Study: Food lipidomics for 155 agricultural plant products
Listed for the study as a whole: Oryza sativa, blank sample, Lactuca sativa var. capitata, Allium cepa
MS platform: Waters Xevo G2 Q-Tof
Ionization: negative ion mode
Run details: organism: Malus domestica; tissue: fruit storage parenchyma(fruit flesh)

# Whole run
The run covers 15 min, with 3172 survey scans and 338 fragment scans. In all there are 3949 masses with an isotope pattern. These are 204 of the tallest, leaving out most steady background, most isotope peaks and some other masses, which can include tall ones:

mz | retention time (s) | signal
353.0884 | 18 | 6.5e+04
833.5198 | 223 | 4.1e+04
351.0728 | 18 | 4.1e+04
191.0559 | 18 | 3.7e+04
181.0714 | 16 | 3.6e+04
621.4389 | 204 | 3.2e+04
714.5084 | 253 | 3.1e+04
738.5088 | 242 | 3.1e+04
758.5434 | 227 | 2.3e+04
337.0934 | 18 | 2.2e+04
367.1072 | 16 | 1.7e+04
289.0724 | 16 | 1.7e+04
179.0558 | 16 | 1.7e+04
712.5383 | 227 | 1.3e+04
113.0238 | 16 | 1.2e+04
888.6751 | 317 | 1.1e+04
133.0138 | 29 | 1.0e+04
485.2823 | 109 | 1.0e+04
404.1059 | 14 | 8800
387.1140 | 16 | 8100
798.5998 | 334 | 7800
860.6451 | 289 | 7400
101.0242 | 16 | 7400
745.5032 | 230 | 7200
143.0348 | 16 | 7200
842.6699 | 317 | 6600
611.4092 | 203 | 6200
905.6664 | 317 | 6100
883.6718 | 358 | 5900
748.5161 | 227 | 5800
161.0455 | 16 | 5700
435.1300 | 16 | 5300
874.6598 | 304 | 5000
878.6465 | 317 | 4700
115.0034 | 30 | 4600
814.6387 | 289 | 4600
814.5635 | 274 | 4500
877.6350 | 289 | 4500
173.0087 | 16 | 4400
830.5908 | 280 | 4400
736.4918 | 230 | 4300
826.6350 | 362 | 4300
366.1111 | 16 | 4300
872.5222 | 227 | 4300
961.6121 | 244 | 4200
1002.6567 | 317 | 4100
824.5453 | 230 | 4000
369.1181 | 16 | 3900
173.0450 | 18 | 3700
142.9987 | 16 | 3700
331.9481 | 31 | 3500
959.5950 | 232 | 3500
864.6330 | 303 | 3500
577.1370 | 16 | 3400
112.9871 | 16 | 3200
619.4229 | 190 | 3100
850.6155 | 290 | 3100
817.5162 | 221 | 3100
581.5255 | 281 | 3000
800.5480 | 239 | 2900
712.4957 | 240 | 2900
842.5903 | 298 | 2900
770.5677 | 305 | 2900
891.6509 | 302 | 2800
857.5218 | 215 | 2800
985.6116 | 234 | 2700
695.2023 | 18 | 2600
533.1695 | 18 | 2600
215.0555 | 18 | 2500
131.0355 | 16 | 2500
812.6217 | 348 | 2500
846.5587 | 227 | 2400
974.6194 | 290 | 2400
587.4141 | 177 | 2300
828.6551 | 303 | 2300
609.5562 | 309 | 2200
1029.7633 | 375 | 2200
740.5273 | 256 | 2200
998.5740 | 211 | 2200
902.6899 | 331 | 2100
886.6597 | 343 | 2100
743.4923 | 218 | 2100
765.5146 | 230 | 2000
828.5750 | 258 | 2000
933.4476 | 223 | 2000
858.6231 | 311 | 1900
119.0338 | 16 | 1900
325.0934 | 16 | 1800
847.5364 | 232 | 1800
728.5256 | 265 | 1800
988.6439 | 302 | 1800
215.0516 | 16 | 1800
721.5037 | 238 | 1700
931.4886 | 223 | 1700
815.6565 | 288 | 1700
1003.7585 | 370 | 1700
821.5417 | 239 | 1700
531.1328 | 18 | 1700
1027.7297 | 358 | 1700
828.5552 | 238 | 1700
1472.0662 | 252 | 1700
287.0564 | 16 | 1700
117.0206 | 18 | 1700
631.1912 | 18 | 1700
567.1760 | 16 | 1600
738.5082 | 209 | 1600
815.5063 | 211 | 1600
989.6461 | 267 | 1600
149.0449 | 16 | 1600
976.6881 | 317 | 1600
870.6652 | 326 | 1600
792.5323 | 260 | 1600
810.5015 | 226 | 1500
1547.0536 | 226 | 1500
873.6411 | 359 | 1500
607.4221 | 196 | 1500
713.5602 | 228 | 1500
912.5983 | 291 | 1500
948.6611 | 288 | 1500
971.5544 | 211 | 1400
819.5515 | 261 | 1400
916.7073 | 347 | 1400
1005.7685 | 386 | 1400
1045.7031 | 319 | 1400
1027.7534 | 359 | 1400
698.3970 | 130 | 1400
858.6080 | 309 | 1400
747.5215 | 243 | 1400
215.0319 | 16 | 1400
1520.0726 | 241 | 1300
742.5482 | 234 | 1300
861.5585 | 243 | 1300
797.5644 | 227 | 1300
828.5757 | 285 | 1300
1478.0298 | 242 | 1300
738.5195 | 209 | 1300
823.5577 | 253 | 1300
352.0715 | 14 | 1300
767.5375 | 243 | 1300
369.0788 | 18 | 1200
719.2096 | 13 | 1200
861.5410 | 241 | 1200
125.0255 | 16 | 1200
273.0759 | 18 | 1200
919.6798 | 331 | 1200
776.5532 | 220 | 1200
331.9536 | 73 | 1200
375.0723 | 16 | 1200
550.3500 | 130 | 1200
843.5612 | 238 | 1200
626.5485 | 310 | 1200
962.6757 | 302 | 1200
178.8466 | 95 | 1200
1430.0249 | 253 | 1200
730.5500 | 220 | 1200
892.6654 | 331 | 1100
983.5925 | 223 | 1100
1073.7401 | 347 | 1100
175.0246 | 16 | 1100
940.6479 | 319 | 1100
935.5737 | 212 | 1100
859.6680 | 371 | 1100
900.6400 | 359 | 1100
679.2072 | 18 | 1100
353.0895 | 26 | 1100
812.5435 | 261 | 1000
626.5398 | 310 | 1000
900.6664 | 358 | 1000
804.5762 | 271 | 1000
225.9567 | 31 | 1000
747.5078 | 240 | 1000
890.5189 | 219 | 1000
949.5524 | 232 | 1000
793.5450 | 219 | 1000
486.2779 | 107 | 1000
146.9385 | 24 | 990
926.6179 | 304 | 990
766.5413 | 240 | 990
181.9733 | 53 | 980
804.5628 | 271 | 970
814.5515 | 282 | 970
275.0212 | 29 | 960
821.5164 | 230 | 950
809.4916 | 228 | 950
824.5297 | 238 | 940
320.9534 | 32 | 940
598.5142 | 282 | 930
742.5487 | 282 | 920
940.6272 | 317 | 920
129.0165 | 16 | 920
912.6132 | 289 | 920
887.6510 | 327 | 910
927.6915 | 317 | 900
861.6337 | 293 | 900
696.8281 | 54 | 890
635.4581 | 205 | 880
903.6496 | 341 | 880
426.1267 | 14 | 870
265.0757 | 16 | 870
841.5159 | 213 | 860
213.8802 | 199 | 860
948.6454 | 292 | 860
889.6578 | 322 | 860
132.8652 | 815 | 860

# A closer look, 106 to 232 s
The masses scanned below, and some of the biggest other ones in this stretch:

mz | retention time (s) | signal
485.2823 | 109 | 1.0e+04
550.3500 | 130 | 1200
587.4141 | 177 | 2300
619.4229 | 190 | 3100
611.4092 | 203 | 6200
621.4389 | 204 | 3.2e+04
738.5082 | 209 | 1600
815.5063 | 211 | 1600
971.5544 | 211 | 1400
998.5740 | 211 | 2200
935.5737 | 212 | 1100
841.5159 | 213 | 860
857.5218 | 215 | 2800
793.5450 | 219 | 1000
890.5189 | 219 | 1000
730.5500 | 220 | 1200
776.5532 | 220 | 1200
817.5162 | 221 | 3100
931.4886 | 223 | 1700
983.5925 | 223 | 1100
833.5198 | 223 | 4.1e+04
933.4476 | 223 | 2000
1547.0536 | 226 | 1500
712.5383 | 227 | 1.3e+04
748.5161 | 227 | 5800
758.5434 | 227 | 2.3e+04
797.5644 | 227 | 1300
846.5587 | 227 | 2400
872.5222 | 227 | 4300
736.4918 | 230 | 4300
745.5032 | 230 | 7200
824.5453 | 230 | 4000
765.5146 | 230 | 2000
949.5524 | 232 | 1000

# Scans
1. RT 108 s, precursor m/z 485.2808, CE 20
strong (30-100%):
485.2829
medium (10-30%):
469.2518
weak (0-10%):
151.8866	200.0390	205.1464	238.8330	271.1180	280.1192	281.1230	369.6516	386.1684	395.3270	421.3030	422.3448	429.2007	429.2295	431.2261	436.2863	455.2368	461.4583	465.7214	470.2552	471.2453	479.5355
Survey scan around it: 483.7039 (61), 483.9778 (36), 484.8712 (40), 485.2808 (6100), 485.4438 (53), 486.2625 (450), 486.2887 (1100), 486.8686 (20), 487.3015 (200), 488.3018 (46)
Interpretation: Tentative composition C29H42O4P-. The call may need more than this one scan.

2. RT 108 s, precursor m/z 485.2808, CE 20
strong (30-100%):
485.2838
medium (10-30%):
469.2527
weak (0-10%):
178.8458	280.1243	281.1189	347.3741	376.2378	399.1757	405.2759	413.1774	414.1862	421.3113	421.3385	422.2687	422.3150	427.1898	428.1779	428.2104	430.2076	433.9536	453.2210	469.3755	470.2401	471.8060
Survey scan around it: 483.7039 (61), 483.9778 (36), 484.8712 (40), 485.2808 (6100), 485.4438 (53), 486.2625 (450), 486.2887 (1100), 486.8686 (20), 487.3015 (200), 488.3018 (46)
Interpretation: Tentative composition C29H42O4P-. The call may need more than this one scan. (p = 0.67).
Annotated peaks: 399.1757: C23H28O4P- loss of C6H14; 469.2527: C28H38O4P- loss of CH4; 485.2838: precursor
Structure candidates for C29H43O4P [M-H]-, most likely first: CC(C)(C)c1cc2c(c(C(C)(C)C)c1)OP(=O)(O)Oc1c(cc(C(C)(C)C)cc1C(C)(C)C)C2, p=39%; none of these, p=61%

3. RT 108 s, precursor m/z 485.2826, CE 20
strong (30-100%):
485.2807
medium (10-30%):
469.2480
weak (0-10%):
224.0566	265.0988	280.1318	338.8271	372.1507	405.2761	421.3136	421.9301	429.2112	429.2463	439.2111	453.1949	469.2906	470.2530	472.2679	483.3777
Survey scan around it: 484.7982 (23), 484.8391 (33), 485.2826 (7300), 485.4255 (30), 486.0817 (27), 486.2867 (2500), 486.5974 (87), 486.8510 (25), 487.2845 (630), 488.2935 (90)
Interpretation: Tentative composition C29H42O4P-. The call may need more than this one scan. (p = 0.67).
Annotated peaks: 265.0988: C14H18O3P-; 469.2480: C28H38O4P- loss of CH4; 485.2807: precursor
Structure candidates for C29H43O4P [M-H]-, most likely first: CC(C)(C)c1cc2c(c(C(C)(C)C)c1)OP(=O)(O)Oc1c(cc(C(C)(C)C)cc1C(C)(C)C)C2, p=39%; none of these, p=61%

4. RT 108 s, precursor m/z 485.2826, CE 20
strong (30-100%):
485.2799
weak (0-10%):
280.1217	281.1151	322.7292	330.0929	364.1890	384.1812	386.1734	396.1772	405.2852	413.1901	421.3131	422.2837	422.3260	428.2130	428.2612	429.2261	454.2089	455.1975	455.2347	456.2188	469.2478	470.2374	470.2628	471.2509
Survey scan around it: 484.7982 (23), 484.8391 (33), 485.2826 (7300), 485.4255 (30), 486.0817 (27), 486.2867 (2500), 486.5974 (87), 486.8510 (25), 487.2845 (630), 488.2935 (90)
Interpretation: Tentative composition C22H45O9S-. The call may need more than this one scan.

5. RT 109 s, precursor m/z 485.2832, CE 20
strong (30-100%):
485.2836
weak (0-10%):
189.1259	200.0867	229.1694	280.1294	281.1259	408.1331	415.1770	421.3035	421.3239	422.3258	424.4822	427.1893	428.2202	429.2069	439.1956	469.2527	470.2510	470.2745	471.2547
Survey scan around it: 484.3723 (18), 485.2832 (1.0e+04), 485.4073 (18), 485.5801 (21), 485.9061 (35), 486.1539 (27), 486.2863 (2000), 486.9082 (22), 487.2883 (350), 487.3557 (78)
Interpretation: Tentative composition C29H42O4P-. The call may need more than this one scan.

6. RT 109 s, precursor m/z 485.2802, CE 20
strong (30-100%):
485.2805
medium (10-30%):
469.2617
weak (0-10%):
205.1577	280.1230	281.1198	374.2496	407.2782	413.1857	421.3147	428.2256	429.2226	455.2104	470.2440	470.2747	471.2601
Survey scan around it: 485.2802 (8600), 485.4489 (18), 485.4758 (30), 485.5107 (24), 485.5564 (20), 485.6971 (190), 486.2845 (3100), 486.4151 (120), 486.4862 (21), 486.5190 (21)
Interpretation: Tentative formulas, best first: C31H37N2O3-, score 0.39. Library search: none.

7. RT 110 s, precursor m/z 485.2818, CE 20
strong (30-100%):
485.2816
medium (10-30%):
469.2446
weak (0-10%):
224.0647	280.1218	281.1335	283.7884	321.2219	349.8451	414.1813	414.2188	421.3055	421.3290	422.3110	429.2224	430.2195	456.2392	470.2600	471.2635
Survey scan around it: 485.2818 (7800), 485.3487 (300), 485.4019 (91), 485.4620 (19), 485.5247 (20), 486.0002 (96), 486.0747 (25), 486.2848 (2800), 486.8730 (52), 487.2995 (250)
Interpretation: Neutral losses: C4H8 to 429.2224. Tentative formulas, best first: C31H37N2O3-, score 0.22. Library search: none.

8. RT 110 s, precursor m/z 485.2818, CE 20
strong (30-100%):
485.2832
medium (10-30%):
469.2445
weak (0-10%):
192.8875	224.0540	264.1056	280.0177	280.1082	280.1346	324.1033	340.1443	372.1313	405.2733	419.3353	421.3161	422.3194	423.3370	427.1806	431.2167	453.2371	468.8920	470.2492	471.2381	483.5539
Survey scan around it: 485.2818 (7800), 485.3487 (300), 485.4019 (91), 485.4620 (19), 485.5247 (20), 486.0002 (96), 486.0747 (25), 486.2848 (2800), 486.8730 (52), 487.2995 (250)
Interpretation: Tentative composition C29H42O4P-. The call may need more than this one scan.

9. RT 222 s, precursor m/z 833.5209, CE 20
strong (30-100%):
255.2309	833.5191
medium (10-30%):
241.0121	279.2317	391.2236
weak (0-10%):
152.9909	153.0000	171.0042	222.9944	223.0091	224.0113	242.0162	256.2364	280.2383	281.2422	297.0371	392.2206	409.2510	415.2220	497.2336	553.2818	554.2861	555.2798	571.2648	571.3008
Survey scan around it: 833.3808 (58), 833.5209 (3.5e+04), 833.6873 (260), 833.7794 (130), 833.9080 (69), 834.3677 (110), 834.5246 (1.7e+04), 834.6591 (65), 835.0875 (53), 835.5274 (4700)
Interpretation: Fragments are those of a phosphatidylinositol. Mass fits PI 16:0_18:2, C43H79O13P, as [M-H]-.
Annotated peaks: 223.0091: C6H7O9-; 255.2309: C16H31O2-; 279.2317: C18H31O2-; 571.3008: C29H48O9P-; 833.5191: precursor

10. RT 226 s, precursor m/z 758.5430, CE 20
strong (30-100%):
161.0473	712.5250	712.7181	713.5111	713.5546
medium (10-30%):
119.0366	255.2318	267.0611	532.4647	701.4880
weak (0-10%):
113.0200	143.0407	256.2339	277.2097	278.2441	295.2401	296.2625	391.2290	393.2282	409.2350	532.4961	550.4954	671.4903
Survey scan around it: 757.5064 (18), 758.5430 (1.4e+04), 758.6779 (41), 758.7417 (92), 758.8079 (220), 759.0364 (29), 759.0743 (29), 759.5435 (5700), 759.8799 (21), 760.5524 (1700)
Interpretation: Ion formula C41H76NO11-; adduct and structure open. (p = 0.98). Class: Sphingolipids. A better scan would help confirm this.
Annotated peaks: 119.0366: C4H7O4-; 161.0473: C6H9O5-; 255.2318: C16H31O2-; 295.2401: C22H31-; 296.2625: C18H34NO2-; 391.2290: C26H31O3-; 393.2282: C22H33O6-; 409.2350: C26H33O4-; 532.4961: C31H66NO5-; 550.4954: C38H64NO-; 701.4880: C38H69O11- loss of C3H7N

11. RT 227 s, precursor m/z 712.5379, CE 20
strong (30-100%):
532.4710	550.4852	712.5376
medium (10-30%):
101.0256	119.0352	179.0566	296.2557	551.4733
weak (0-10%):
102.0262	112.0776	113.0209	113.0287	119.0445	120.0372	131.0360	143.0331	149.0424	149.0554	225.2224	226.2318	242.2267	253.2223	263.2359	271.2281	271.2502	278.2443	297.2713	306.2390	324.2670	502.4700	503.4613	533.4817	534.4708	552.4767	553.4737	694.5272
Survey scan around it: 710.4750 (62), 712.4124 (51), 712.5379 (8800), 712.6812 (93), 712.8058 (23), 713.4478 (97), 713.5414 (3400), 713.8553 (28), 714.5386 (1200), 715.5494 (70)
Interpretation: Comes out with scan 10, and together they fit one molecule, C40H75NO9, as [M+HCOO]- there and [M-H]- here. The ion is then C40H74NO9-.
Annotated peaks: 101.0256: C4H5O3-; 112.0776: C6H10NO-; 119.0352: C4H7O4-; 131.0360: C5H7O4-; 179.0566: C6H11O6-; 225.2224: C15H29O-; 271.2281: C16H31O3-; 503.4613: C37H59-; 532.4710: C34H62NO3-; 533.4817: C31H65O6-; 550.4852: C34H64NO4-; 551.4733: C34H63O5-; 694.5272: C40H72NO8- loss of H2O; 712.5376: precursor

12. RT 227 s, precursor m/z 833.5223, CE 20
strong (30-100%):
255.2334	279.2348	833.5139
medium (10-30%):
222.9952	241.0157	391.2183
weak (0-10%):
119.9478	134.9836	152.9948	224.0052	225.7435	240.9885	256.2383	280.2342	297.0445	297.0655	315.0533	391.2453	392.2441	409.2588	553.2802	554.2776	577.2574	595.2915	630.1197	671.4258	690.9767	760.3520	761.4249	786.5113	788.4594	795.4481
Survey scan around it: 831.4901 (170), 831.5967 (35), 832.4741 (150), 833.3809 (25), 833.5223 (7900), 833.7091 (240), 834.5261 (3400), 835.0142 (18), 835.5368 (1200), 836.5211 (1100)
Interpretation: Ion formula C43H78O13P-; adduct and structure open. (p = 1.00).
Annotated peaks: 134.9836: C3H4O4P-; 152.9948: C3H6O5P-; 240.9885: C9H6O6P-; 255.2334: C16H31O2-; 279.2348: C18H31O2-; 297.0655: C17H14O3P-; 409.2588: C23H37O6-; 553.2802: C25H46O11P-; 595.2915: C27H48O12P-; 671.4258: C36H64O9P-; 761.4249: C38H66O13P- loss of C5H12; 833.5139: precursor

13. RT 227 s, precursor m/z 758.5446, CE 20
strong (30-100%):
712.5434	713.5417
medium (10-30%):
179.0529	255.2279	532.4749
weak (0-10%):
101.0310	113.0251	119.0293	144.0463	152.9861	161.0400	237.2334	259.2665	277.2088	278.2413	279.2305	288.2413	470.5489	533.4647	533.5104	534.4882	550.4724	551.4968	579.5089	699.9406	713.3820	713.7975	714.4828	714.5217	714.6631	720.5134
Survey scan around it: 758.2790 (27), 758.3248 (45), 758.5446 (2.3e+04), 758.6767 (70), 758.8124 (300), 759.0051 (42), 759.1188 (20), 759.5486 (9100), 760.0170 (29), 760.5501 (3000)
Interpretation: Appears at about the same time as scan 11, and together they fit one molecule, C40H75NO9, as [M-H]- there and [M+HCOO]- here. So this ion is probably C41H76NO11-.
Annotated peaks: 113.0251: C5H5O3-; 532.4749: C34H62NO3-; 550.4724: C30H64NO7-; 712.5434: C40H74NO9- loss of CH2O2; 714.5217: C39H72NO10- loss of C2H4O

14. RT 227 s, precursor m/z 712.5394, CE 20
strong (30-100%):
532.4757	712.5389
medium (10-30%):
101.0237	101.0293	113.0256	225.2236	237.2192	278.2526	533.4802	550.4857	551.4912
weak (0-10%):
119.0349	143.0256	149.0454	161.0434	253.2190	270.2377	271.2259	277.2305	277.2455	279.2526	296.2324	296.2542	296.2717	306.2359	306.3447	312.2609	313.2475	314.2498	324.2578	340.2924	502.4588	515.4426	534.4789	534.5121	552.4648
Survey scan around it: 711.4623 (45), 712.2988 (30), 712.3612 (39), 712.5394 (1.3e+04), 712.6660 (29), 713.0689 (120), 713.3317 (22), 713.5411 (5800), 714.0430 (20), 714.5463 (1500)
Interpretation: Appears at about the same time as scan 10, and the two masses fit one molecule, C40H75NO9, as [M+HCOO]- there and [M-H]- here. That would make the ion C40H74NO9-.
Annotated peaks: 101.0237: C4H5O3-; 113.0256: C5H5O3-; 119.0349: C4H7O4-; 225.2236: C15H29O-; 253.2190: C16H29O2-; 271.2259: C16H31O3-; 324.2578: C19H34NO3-; 502.4588: C33H60NO2-; 515.4426: C34H59O3-; 532.4757: C34H62NO3-; 550.4857: C34H64NO4-; 552.4648: C33H62NO5-; 712.5389: precursor

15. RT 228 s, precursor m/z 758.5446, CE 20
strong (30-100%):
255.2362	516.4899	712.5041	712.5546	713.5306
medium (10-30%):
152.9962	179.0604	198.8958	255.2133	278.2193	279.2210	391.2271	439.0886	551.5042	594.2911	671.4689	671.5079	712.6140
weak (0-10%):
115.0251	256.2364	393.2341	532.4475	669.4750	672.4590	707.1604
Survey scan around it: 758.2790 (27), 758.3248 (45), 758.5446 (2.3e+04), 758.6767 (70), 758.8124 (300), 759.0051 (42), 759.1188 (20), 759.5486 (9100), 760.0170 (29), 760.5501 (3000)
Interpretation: Comes out with scan 11, and together they fit one molecule, C40H75NO9, as [M-H]- there and [M+HCOO]- here. So this ion is probably C41H76NO11-.
Annotated peaks: 255.2133: C19H27-; 391.2271: C26H31O3-; 551.5042: C35H67O4-; 669.4750: C41H65O7-; 671.4689: C37H67O10- loss of C4H9NO; 671.5079: C38H71O9- loss of C3H5NO2; 712.5041: C39H70NO10- loss of C2H6O

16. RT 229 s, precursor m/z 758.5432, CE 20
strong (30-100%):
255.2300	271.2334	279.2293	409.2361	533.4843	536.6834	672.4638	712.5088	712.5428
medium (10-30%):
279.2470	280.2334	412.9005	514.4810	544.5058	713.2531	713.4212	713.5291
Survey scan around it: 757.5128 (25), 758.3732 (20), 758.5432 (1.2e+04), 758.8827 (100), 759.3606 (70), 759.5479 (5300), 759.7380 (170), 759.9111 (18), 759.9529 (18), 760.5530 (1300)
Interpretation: Comes out with scan 11, and together they fit one molecule, C40H75NO9, as [M-H]- there and [M+HCOO]- here. The ion is then C41H76NO11-.
Annotated peaks: 409.2361: C26H33O4-; 514.4810: C31H64NO4-; 533.4843: C31H65O6-; 544.5058: C36H66NO2-; 672.4638: C36H66NO10- loss of C5H10O; 712.5428: C40H74NO9- loss of CH2O2; 713.5291: C40H73O10- loss of CH3NO

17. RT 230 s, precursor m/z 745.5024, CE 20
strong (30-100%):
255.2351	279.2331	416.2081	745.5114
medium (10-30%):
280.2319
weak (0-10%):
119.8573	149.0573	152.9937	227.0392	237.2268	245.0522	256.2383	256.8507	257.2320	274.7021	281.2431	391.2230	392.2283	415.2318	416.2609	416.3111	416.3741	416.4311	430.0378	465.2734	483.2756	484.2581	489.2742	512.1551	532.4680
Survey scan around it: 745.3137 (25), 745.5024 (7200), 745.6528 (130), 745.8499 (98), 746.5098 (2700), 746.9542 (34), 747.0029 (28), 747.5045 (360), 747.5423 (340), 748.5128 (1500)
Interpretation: Lipid: PG 16:0_18:2 (C40H75O10P, [M-H]-). Double-bond positions are not determined.
Annotated peaks: 255.2351: C16H31O2-; 279.2331: C18H31O2-; 745.5114: precursor

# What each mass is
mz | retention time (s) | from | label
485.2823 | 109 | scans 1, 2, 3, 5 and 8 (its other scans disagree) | tentatively C29H42O4P-
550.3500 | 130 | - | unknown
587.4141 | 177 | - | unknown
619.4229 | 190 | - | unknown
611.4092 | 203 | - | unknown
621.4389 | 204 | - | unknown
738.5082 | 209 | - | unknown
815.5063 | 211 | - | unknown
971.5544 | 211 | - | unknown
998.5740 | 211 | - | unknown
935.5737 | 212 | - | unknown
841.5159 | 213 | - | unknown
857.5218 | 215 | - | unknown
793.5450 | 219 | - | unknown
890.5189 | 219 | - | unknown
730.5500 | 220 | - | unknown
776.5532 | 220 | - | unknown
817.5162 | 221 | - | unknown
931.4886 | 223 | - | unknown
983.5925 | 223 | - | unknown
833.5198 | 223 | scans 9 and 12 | PI 16:0_18:2, C43H79O13P [M-H]-
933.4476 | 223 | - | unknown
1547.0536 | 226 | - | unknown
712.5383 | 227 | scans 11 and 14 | probably C40H75NO9 [M-H]-
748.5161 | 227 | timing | probably [M+Cl]- of the molecule that gives 712.5383 (C40H75NO9)
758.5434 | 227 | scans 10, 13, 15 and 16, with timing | probably [M+HCOO]- of the molecule that gives 712.5383 (C40H75NO9)
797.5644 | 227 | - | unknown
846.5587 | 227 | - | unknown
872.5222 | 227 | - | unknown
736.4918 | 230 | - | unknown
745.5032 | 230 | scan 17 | PG 16:0_18:2 or its isomer BMP, C40H75O10P [M-H]-
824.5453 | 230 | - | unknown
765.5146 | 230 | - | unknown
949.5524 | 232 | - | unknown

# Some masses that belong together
- At 227 s, 3 masses probably come from one molecule, C40H75NO9: 712.5383 [M-H]-, 758.5434 [M+HCOO]- and 748.5161 [M+Cl]-.